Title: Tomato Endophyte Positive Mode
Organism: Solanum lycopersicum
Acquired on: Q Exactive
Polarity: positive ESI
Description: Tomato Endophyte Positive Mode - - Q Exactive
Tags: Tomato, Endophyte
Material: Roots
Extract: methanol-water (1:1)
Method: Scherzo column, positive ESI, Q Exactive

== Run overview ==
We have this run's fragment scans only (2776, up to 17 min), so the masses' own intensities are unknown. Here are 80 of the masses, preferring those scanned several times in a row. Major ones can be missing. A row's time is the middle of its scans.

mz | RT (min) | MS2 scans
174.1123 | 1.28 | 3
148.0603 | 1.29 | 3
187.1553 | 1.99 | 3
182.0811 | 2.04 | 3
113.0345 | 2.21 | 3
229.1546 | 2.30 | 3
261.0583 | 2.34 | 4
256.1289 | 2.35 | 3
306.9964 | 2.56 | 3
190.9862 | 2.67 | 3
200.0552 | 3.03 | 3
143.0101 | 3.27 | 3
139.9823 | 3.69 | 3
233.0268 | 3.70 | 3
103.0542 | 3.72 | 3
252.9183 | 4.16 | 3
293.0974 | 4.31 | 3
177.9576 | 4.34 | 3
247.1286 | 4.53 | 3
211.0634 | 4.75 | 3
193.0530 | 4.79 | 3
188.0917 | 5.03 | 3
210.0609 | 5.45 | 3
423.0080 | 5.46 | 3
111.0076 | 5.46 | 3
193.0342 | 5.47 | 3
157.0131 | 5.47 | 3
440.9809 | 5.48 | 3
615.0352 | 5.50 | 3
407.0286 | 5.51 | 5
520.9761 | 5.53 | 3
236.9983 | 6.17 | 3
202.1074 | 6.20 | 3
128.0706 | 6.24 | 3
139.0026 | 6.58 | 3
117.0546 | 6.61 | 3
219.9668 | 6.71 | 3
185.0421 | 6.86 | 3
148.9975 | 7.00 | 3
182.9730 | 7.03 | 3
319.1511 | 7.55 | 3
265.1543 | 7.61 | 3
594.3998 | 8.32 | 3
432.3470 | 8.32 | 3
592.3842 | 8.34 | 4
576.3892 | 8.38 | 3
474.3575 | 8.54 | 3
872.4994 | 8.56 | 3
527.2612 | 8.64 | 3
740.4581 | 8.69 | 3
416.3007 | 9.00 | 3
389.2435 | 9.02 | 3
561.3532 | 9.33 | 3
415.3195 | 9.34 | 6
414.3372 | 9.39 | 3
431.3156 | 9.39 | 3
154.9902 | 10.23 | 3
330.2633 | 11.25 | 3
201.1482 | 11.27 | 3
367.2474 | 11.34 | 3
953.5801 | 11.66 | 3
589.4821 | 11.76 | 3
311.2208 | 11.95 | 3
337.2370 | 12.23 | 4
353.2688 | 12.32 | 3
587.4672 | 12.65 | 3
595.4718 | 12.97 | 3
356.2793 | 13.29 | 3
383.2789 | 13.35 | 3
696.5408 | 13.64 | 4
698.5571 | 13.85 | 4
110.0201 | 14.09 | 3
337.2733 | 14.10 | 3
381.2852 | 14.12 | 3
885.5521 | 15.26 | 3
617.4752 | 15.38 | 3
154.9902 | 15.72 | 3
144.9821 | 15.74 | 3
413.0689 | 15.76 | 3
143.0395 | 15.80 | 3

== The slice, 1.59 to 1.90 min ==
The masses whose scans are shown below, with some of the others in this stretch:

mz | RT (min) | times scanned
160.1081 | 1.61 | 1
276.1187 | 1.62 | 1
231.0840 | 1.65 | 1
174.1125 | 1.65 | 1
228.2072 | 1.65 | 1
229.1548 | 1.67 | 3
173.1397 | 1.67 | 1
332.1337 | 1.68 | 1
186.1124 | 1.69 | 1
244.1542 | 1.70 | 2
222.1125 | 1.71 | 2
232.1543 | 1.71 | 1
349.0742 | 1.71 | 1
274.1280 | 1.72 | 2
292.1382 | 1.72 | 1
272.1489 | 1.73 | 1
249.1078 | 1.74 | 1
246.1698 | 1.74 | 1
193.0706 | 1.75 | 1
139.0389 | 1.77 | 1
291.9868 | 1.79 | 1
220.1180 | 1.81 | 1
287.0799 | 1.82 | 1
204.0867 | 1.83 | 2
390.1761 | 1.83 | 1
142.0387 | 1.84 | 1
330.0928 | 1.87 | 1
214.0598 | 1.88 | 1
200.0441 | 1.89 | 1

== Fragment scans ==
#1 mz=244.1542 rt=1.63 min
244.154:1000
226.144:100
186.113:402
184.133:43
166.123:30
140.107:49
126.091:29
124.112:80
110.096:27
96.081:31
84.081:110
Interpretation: The ion is C12H22NO4+. Estimated probability 1.00.
Peaks:
m/z 244.154 C12H22NO4+ (precursor)
m/z 226.144 C12H20NO3+
m/z 186.113 C9H16NO3+
m/z 184.133 C10H18NO2+
m/z 166.123 C10H16NO+
m/z 140.107 C8H14NO+
m/z 126.091 C7H12NO+
m/z 124.112 C8H14N+
m/z 110.096 C7H12N+
m/z 96.081 C6H10N+
m/z 84.081 C5H10N+

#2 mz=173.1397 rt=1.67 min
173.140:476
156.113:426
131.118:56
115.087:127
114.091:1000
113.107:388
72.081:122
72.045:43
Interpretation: Level 2: Acetylagmatine | C7H16N4O | [M+H]+ | CC(=O)NCCCCN=C(N)N.
Peaks:
m/z 173.140 C7H17N4O+ (precursor)
m/z 156.113 C7H14N3O+
m/z 131.118 C6H15N2O+
m/z 115.087 C5H11N2O+
m/z 114.091 C6H12NO+
m/z 113.107 C6H13N2+

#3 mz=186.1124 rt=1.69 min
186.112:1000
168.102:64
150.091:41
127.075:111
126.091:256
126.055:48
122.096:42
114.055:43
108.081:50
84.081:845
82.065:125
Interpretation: The ion is C9H16NO3+. Estimated probability 1.00.
Peaks:
m/z 186.112 C9H16NO3+ (precursor)
m/z 168.102 C9H14NO2+
m/z 150.091 C9H12NO+
m/z 127.075 C7H11O2+
m/z 126.091 C7H12NO+
m/z 126.055 C6H8NO2+
m/z 122.096 C8H12N+
m/z 114.055 C5H8NO2+
m/z 108.081 C7H10N+
m/z 84.081 C5H10N+
m/z 82.065 C5H8N+

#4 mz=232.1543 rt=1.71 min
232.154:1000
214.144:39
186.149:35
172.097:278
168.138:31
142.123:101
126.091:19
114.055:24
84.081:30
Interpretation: The ion is C11H22NO4+. Estimated probability 1.00.
Peaks:
m/z 232.154 C11H22NO4+ (precursor)
m/z 214.144 C11H20NO3+
m/z 186.149 C10H20NO2+
m/z 172.097 C8H14NO3+
m/z 168.138 C10H18NO+
m/z 142.123 C8H16NO+
m/z 126.091 C7H12NO+
m/z 114.055 C5H8NO2+
m/z 84.081 C5H10N+

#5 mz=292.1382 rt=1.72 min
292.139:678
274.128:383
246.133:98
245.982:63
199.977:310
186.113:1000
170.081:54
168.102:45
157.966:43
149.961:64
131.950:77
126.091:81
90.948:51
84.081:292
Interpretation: Tentative composition C12H22NO7+. Estimated probability 0.80.
Peaks:
m/z 292.139 C12H22NO7+ (precursor)
m/z 274.128 C12H20NO6+
m/z 246.133 C11H20NO5+
m/z 186.113 C9H16NO3+
m/z 170.081 C8H12NO3+
m/z 168.102 C9H14NO2+
m/z 126.091 C7H12NO+
m/z 84.081 C5H10N+

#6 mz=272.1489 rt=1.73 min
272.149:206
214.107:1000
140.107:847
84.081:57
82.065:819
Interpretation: Tentative composition C13H22NO5+. Estimated probability 0.76.
Peaks:
m/z 272.149 C13H22NO5+ (precursor)
m/z 214.107 C10H16NO4+
m/z 140.107 C8H14NO+
m/z 84.081 C5H10N+
m/z 82.065 C5H8N+

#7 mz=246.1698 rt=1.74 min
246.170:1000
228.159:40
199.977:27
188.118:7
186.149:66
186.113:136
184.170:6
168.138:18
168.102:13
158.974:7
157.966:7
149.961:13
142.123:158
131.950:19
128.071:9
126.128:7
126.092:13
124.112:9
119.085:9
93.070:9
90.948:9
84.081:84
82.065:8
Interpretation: The ion is C12H24NO4+. Estimated probability 1.00.
Peaks:
m/z 246.170 C12H24NO4+ (precursor)
m/z 228.159 C12H22NO3+
m/z 186.149 C10H20NO2+
m/z 186.113 C9H16NO3+
m/z 184.170 C11H22NO+
m/z 168.138 C10H18NO+
m/z 168.102 C9H14NO2+
m/z 142.123 C8H16NO+
m/z 128.071 C6H10NO2+
m/z 126.128 C8H16N+
m/z 126.092 C7H12NO+
m/z 124.112 C8H14N+
m/z 119.085 C9H11+
m/z 93.070 C7H9+
m/z 84.081 C5H10N+
m/z 82.065 C5H8N+

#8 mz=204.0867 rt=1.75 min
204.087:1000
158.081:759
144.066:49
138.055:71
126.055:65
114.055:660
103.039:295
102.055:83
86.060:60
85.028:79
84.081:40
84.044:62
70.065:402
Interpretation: The ion is C8H14NO5+. Estimated probability 1.00. Class: Carboxylic acids and derivatives.
Peaks:
m/z 204.087 C8H14NO5+ (precursor)
m/z 158.081 C7H12NO3+
m/z 144.066 C6H10NO3+
m/z 138.055 C7H8NO2+
m/z 126.055 C6H8NO2+
m/z 114.055 C5H8NO2+
m/z 103.039 C4H7O3+
m/z 102.055 C4H8NO2+
m/z 86.060 C4H8NO+
m/z 85.028 C4H5O2+
m/z 84.081 C5H10N+
m/z 84.044 C4H6NO+
m/z 70.065 C4H8N+

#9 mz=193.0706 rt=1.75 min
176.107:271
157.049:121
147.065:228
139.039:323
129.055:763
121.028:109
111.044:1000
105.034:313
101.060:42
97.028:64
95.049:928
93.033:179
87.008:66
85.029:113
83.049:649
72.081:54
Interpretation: Neutral formula C7H12O6 ([M+H]+); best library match Quinic acid, SMILES O=C(O)C1(O)CC(O)C(O)C(O)C1. Class: Organooxygen compounds.
Peaks:
m/z 157.049 C7H9O4+
m/z 147.065 C6H11O4+
m/z 139.039 C7H7O3+
m/z 129.055 C6H9O3+
m/z 121.028 C7H5O2+
m/z 111.044 C6H7O2+
m/z 101.060 C5H9O2+
m/z 97.028 C5H5O2+
m/z 95.049 C6H7O+
m/z 93.033 C6H5O+
m/z 87.008 C3H3O3+
m/z 85.029 C4H5O2+
m/z 83.049 C5H7O+

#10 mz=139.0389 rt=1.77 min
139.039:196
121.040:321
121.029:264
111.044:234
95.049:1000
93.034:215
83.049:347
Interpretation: The ion is C7H7O3+. Possibly formed in the source. Estimated probability 1.00.
Peaks:
m/z 139.039 C7H7O3+ (precursor)
m/z 121.029 C7H5O2+
m/z 111.044 C6H7O2+
m/z 95.049 C6H7O+
m/z 93.034 C6H5O+
m/z 83.049 C5H7O+

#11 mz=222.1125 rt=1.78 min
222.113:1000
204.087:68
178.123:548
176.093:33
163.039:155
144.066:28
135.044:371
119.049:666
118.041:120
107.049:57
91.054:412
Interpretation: The ion is C12H16NO3+. Estimated probability 1.00.
Peaks:
m/z 222.113 C12H16NO3+ (precursor)
m/z 178.123 C11H16NO+
m/z 163.039 C9H7O3+
m/z 144.066 C6H10NO3+
m/z 135.044 C8H7O2+
m/z 119.049 C8H7O+
m/z 118.041 C8H6O+•
m/z 107.049 C7H7O+
m/z 91.054 C7H7+

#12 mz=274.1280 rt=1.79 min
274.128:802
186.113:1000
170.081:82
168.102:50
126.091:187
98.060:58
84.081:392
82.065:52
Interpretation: Tentative composition C12H20NO6+. Estimated probability 0.68.
Peaks:
m/z 274.128 C12H20NO6+ (precursor)
m/z 186.113 C9H16NO3+
m/z 170.081 C8H12NO3+
m/z 168.102 C9H14NO2+
m/z 126.091 C7H12NO+
m/z 98.060 C5H8NO+
m/z 84.081 C5H10N+
m/z 82.065 C5H8N+

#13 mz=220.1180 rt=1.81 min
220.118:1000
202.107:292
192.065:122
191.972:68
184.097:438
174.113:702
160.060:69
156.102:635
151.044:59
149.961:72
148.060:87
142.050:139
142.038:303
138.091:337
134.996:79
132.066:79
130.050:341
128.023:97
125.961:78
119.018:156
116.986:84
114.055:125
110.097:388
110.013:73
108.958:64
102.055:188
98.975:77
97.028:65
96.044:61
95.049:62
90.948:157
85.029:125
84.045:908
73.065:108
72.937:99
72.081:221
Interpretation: C9H18NO5+; most likely C9H17NO5 as [M+H]+. No structure assigned. Estimated probability 0.95. Class: Carboxylic acids and derivatives.
Peaks:
m/z 220.118 C9H18NO5+ (precursor)
m/z 202.107 C9H16NO4+
m/z 184.097 C9H14NO3+
m/z 174.113 C8H16NO3+
m/z 160.060 C6H10NO4+
m/z 156.102 C8H14NO2+
m/z 148.060 C5H10NO4+
m/z 142.050 C6H8NO3+
m/z 138.091 C8H12NO+
m/z 132.066 C5H10NO3+
m/z 130.050 C5H8NO3+
m/z 114.055 C5H8NO2+
m/z 110.097 C7H12N+
m/z 102.055 C4H8NO2+
m/z 97.028 C5H5O2+
m/z 96.044 C5H6NO+
m/z 95.049 C6H7O+
m/z 85.029 C4H5O2+
m/z 84.045 C4H6NO+
m/z 73.065 C4H9O+
m/z 72.081 C4H10N+
Candidates for C9H17NO5 [M+H]+, with the chance of each:
11% 2-(2-hydroxybutylamino)pentanedioic acid, CCC(O)CNC(CCC(=O)O)C(=O)O
8% CC(O)C(C)NC(CCC(=O)O)C(=O)O (in silico)
3% O=C(O)CCC(NCCCCO)C(=O)O (in silico)
78% other

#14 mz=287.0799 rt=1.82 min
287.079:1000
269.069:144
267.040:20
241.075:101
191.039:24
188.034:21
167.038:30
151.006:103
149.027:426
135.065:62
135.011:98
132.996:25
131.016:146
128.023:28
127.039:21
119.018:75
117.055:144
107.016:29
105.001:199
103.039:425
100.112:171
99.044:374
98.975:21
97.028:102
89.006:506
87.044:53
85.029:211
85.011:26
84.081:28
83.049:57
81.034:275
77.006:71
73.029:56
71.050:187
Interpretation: C9H19O8S+; most likely C9H18O8S as [M+H]+. No structure assigned. Estimated probability 0.91.
Peaks:
m/z 287.079 C9H19O8S+ (precursor)
m/z 269.069 C9H17O7S+
m/z 241.075 C8H17O6S+
m/z 167.038 C5H11O4S+
m/z 151.006 C4H7O4S+
m/z 149.027 C5H9O3S+
m/z 135.065 C5H11O4+
m/z 135.011 C4H7O3S+
m/z 132.996 C4H5O3S+
m/z 131.016 C5H7O2S+
m/z 127.039 C6H7O3+
m/z 117.055 C5H9O3+
m/z 107.016 C3H7O2S+
m/z 105.001 C3H5O2S+
m/z 103.039 C4H7O3+
m/z 99.044 C5H7O2+
m/z 98.975 H3O4S+
m/z 97.028 C5H5O2+
m/z 89.006 C3H5OS+
m/z 87.044 C4H7O2+
m/z 85.029 C4H5O2+
m/z 85.011 C4H5S+
m/z 83.049 C5H7O+
m/z 81.034 C5H5O+
m/z 77.006 C2H5OS+
m/z 73.029 C3H5O2+
m/z 71.050 C4H7O+
Candidates for C9H18O8S [M+H]+, with the chance of each:
13% O=C(O)C(O)CCS(=O)CC(O)C(O)C(O)CO (in silico)
87% other

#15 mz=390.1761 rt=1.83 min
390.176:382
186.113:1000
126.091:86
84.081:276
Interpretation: Tentative composition C17H28NO9+. Estimated probability 0.73.
Peaks:
m/z 390.176 C17H28NO9+ (precursor)
m/z 186.113 C9H16NO3+
m/z 126.091 C7H12NO+
m/z 84.081 C5H10N+

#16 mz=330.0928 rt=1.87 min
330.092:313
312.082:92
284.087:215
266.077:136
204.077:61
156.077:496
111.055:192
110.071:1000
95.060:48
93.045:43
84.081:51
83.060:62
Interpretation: C12H16N3O8+; most likely C12H15N3O8 as [M+H]+. No structure assigned. Estimated probability 0.99. Class: Carboxylic acids and derivatives.
Peaks:
m/z 330.092 C12H16N3O8+ (precursor)
m/z 312.082 C12H14N3O7+
m/z 284.087 C11H14N3O6+
m/z 266.077 C11H12N3O5+
m/z 204.077 C10H10N3O2+
m/z 156.077 C6H10N3O2+
m/z 111.055 C5H7N2O+
m/z 110.071 C5H8N3+
m/z 95.060 C5H7N2+
m/z 93.045 C5H5N2+
m/z 84.081 C5H10N+
m/z 83.060 C4H7N2+
Candidates for C12H15N3O8 [M+H]+, with the chance of each:
13% O=C(O)CC(O)(CC(=O)NC(Cc1cnc[nH]1)C(=O)O)C(=O)O (in silico)
6% O=C(O)CC(O)(CC(=O)O)C(=O)NC(Cc1cnc[nH]1)C(=O)O (in silico)
81% other

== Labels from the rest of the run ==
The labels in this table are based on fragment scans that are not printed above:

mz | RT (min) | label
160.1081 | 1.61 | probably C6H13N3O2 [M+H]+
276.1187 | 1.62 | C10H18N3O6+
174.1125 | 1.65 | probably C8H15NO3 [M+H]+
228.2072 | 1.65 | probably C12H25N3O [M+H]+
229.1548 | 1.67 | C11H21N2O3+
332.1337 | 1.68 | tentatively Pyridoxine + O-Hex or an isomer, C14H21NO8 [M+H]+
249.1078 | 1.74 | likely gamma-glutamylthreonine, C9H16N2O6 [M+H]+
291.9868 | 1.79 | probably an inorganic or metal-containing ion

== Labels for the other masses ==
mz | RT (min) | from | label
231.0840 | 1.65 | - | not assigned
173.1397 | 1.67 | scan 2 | putatively Acetylagmatine, C7H16N4O [M+H]+
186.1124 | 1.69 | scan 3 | C9H16NO3+
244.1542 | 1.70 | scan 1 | C12H22NO4+
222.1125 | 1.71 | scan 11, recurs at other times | C12H16NO3+ (perhaps background, or a peak's tail)
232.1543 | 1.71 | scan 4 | C11H22NO4+
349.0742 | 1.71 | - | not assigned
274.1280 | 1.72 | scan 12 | tentatively C12H20NO6+
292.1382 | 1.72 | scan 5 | tentatively C12H22NO7+
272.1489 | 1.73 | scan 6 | tentatively C13H22NO5+
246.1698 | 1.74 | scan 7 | C12H24NO4+
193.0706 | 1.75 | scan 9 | putatively Quinic acid, C7H12O6 [M+H]+
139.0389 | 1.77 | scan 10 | C7H7O3+
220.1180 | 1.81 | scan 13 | probably C9H17NO5 [M+H]+
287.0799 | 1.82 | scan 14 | probably C9H18O8S [M+H]+
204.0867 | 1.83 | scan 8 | C8H14NO5+
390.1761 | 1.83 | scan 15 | tentatively C17H28NO9+
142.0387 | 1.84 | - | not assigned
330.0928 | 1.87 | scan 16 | probably C12H15N3O8 [M+H]+
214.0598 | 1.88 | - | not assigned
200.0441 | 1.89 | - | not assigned